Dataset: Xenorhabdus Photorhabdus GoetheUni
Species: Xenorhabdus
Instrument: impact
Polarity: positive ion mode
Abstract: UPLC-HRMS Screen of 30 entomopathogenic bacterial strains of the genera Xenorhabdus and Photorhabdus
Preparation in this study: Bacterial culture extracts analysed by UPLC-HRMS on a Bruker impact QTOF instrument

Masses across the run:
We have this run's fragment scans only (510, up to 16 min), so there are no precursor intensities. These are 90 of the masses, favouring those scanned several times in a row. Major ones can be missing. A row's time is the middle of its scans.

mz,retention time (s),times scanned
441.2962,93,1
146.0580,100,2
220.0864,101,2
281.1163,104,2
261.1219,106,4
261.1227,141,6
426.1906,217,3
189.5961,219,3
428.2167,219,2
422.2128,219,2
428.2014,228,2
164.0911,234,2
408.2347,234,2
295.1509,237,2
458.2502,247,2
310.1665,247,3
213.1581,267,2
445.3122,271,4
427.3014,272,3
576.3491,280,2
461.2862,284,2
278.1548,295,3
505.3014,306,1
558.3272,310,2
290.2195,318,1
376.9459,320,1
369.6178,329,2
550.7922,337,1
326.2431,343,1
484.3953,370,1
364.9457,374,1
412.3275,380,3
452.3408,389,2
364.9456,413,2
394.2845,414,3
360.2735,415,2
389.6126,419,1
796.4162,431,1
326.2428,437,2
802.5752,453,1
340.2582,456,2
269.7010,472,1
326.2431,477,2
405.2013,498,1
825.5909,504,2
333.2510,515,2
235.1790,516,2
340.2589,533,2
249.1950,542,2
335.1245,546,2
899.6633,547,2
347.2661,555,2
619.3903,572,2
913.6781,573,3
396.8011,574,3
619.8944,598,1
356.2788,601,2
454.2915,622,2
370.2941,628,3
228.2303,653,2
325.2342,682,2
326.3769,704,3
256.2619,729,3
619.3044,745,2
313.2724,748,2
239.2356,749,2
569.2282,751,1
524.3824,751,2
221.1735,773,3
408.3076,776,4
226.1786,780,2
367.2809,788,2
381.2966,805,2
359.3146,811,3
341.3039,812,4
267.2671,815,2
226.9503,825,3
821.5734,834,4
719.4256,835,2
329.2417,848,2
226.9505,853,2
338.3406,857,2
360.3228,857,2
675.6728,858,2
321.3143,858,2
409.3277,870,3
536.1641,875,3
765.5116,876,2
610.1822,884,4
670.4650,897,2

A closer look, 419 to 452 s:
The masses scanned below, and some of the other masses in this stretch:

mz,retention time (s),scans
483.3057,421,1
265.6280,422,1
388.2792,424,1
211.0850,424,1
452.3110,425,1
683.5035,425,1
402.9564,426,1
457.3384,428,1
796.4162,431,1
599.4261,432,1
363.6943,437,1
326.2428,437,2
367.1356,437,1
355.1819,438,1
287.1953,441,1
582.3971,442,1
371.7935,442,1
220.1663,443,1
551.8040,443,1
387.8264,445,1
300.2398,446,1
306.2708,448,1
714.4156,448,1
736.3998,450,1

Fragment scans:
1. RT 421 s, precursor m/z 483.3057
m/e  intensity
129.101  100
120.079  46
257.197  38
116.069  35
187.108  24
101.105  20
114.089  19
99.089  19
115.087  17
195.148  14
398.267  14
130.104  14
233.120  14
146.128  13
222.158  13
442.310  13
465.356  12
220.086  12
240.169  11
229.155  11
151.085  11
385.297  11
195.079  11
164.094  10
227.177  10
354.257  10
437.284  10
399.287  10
By mass alone: 146.128 C6H16N3O+, 116.069 C5H10NO2+, 115.087 C5H11N2O+, 101.105 C5H13N2+, 99.089 C5H11N2+.

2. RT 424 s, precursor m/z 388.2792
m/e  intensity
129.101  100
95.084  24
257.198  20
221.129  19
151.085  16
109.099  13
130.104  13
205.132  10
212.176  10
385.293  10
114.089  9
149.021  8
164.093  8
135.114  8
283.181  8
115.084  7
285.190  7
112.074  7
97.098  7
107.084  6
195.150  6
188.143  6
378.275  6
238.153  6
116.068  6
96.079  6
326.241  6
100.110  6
Candidate ion formulas, none certain: C19H38N3O5+, score 0.13. By mass alone: 116.068 C5H10NO2+, 115.084 C5H11N2O+, 100.110 C6H14N+, 97.098 C7H13+.

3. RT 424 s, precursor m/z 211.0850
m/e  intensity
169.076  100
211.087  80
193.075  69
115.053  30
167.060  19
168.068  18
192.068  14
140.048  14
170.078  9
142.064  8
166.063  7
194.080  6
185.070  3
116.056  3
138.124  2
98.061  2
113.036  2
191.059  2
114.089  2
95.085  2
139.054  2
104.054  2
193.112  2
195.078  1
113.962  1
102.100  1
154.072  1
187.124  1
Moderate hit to 1-acetyl beta carboline, CC(=O)c1nccc2c1[nH]c1ccccc12; C13H10N2O as [M+H]+. The formula is firmer than the structure.
Assigned peaks:
211.087 = precursor
193.075 = C13H9N2+ loss of H2O
185.070 = C11H9N2O+ loss of C2H2
169.076 = C11H9N2+ loss of C2H2O
167.060 = C11H7N2+ loss of C2H4O
166.063 = C12H8N+ loss of CH3NO

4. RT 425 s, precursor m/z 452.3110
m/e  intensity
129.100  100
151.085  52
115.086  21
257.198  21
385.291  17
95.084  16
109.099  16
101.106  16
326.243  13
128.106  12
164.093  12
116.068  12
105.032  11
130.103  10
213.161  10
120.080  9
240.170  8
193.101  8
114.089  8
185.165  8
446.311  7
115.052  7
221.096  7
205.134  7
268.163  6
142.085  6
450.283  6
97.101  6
Candidate ion formulas, none certain: C24H42N3O5+, score 0.21. By mass alone: 115.086 C5H11N2O+, 101.106 C5H13N2+, 97.101 C7H13+.

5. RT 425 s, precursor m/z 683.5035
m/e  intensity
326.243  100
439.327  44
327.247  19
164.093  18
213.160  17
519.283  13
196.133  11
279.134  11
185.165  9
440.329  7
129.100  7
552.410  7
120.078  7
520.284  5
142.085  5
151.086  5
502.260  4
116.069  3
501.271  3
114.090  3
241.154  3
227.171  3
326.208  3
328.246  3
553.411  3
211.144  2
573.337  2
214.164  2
C35H67N6O7+; most likely C35H66N6O7 as [M+H]+. No structure assigned.
Assigned peaks:
439.327 = C23H43N4O4+
196.133 = C11H18NO2+
151.086 = C8H11N2O+
142.085 = C7H12NO2+
120.078 = C8H10N+
Candidates for C35H66N6O7 [M+H]+, with the chance of each:
CNC(C(=O)NC(C(=O)N(C)C(C(=O)N(C)C(C(=O)N(C)C(C(=O)N(C)C(C(=O)O)C(C)C)C(C)C)C(C)C)C(C)C)C(C)C)C(C)C (in silico) (0.19)
not listed (0.81)

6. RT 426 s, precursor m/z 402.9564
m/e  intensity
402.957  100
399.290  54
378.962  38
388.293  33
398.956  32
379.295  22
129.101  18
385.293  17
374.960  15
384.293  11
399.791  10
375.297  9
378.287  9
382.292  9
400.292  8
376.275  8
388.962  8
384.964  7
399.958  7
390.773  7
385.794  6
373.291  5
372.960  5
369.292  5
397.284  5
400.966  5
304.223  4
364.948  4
Neutral losses: CO to 374.960.

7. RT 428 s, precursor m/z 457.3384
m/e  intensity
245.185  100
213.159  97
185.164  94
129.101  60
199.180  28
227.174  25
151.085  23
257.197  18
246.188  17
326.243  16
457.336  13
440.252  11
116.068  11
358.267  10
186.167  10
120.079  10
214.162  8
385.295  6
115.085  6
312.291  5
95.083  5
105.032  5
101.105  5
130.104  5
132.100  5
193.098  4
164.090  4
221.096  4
C23H45N4O5+; most likely C23H44N4O5 as [M+H]+. No structure assigned.
Assigned peaks:
457.336 = precursor
358.267 = C18H36N3O4+ loss of C5H9NO
257.197 = C12H25N4O2+
227.174 = C12H23N2O2+
221.096 = C16H13O+
199.180 = C11H23N2O+
193.098 = C15H13+
185.164 = C10H21N2O+
164.090 = C6H14NO4+
151.085 = C8H11N2O+
132.100 = C6H14NO2+
120.079 = C8H10N+
116.068 = C5H10NO2+
115.085 = C5H11N2O+
105.032 = C7H5O+
101.105 = C5H13N2+
95.083 = C7H11+

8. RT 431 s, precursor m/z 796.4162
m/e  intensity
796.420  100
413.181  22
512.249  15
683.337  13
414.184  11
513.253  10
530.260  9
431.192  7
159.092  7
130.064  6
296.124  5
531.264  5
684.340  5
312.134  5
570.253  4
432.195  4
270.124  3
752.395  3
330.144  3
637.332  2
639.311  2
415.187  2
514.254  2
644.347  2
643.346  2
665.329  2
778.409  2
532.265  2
C38H59N7NaO10+; most likely C38H59N7O10 as [M+Na]+. No structure assigned. Another ion of the same compound would help confirm this.
Assigned peaks:
796.420 = precursor
778.409 = C38H57N7NaO9+ loss of H2O
159.092 = C10H11N2+
130.064 = C9H8N+

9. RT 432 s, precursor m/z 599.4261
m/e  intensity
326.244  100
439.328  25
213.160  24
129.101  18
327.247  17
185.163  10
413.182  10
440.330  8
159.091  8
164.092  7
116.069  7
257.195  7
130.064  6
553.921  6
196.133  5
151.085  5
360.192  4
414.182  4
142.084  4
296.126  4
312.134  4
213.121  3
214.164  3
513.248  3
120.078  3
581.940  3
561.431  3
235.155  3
C33H55N6O4+; most likely C33H54N6O4 as [M+H]+. No structure assigned.
Assigned peaks:
360.192 = C19H26N3O4+
257.195 = C12H25N4O2+
196.133 = C11H18NO2+
185.163 = C10H21N2O+
164.092 = C7H10N5+
159.091 = C10H11N2+
151.085 = C8H11N2O+
130.064 = C9H8N+
116.069 = C5H10NO2+
Candidates for C33H54N6O4 [M+H]+, with the chance of each:
Rhabdopeptide I, CNC(C(=O)NC(C(=O)N(C)C(C(=O)N(C)C(C(=O)NCCc1c[nH]c2ccccc12)C(C)C)C(C)C)C(C)C)C(C)C (0.53)
CC(C)C(N)C(=O)N(C)C(C(=O)N(C)C(C(=O)N(C)C(C(=O)NCCc1c[nH]c2ccccc12)C(C)C)C(C)C)C(C)C (in silico) (0.03)
not listed (0.44)

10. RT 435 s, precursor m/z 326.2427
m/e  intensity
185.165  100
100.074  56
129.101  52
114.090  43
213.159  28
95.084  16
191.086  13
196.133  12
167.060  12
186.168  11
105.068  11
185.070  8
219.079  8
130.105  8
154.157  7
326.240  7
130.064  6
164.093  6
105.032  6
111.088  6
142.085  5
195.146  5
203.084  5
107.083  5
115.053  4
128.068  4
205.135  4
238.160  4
Candidate ion formulas, none certain: C17H32N3O3+, score 0.26. By mass alone: 154.157 C10H20N+.

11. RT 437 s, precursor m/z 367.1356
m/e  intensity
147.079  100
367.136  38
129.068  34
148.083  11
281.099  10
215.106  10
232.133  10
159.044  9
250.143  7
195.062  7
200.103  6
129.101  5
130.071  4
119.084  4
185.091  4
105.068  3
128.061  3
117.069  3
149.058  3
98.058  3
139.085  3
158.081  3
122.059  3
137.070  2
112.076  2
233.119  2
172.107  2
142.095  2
C16H24NaO8+; most likely C16H24O8 as [M+Na]+. No structure assigned. A better scan would help confirm this.
Assigned peaks:
367.136 = precursor
215.106 = C14H15O2+
159.044 = C10H7O2+
147.079 = C10H11O+
129.068 = C10H9+
Candidates for C16H24O8 [M+Na]+, with the chance of each:
CC1CC(=O)OC(C)CC(=O)OC(C)CC(=O)OC(C)CC(=O)O1 (0.36)
CCC1OC(=O)C(CC)OC(=O)C(CC)OC(=O)C(CC)OC1=O (0.04)
not listed (0.60)

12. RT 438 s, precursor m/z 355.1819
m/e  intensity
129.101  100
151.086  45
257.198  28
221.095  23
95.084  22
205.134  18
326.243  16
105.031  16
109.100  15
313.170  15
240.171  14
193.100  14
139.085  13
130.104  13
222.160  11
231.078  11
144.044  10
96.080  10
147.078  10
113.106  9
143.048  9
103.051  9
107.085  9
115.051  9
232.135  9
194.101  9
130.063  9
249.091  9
Candidate ion formulas, none certain: C21H27N2OS+, score 0.32. Neutral losses: C2H2O to 313.170. By mass alone: 113.106 C6H13N2+, 107.085 C8H11+.

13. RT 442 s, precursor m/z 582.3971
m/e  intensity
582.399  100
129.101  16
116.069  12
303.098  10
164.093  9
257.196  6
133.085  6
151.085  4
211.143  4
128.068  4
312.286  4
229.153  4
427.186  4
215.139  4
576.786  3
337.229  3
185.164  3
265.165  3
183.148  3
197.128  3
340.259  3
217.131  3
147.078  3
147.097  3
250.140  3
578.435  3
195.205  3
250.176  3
C31H53N5NaO4+; most likely C31H53N5O4 as [M+Na]+. No structure assigned. Class: Carboxylic acids and derivatives. Another ion of the same compound would help confirm this.
Assigned peaks:
582.399 = precursor
337.229 = C18H34NaO4+
312.286 = C19H38NO2+
185.164 = C10H21N2O+
183.148 = C10H19N2O+
151.085 = C8H11N2O+
116.069 = C5H10NO2+

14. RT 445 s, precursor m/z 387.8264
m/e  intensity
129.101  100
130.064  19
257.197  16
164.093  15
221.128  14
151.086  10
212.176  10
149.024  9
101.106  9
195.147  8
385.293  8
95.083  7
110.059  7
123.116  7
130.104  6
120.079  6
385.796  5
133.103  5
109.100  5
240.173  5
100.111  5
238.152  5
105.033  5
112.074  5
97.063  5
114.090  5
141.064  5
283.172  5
By mass alone: 123.116 C9H15+, 101.106 C5H13N2+.

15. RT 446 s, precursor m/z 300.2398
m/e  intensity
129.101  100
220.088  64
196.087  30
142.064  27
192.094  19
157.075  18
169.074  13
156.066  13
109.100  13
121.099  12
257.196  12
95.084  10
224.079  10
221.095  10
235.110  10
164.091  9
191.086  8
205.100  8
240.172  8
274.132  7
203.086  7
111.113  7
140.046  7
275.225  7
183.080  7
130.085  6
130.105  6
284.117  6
By mass alone: 142.064 C10H8N+.

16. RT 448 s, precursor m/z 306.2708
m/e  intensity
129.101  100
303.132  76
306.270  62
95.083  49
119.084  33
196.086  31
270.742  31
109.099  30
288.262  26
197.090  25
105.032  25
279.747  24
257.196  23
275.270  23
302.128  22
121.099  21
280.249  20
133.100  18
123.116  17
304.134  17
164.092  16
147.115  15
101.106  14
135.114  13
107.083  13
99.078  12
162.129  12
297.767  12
By mass alone: 101.106 C5H13N2+.

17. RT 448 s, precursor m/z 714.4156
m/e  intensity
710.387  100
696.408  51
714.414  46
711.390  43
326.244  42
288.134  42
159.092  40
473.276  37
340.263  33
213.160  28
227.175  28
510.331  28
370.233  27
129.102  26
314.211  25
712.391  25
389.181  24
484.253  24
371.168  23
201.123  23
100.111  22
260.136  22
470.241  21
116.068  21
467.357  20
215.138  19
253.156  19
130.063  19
By mass alone: 116.068 C5H10NO2+, 100.111 C6H14N+.

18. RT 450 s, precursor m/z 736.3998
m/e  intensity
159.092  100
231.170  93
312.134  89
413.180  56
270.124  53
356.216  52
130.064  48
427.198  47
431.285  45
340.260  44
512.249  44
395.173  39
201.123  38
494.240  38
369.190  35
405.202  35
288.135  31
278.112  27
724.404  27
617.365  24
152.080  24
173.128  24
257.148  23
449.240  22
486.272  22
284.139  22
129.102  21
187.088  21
Candidate ion formulas, none certain: C35H63NO13P+, score 0.08.

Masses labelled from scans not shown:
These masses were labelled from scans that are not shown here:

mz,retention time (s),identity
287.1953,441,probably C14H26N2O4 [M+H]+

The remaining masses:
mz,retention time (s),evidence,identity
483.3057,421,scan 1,unknown
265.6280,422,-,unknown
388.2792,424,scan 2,unknown
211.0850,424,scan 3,"tentatively 1-acetyl beta carboline or an isomer, C13H10N2O [M+H]+"
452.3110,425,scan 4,unknown
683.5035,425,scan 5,probably C35H66N6O7 [M+H]+
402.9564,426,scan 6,unknown
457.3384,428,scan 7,probably C23H44N4O5 [M+H]+
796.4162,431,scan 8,probably C38H59N7O10 [M+Na]+
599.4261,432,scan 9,probably C33H54N6O4 [M+H]+
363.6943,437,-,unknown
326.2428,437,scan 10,unknown
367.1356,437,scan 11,probably C16H24O8 [M+Na]+
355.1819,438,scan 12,unknown
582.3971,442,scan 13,probably C31H53N5O4 [M+Na]+
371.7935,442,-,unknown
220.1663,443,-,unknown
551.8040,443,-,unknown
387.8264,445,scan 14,unknown
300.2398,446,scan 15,unknown
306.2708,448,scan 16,unknown
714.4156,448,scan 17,unknown
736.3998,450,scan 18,unknown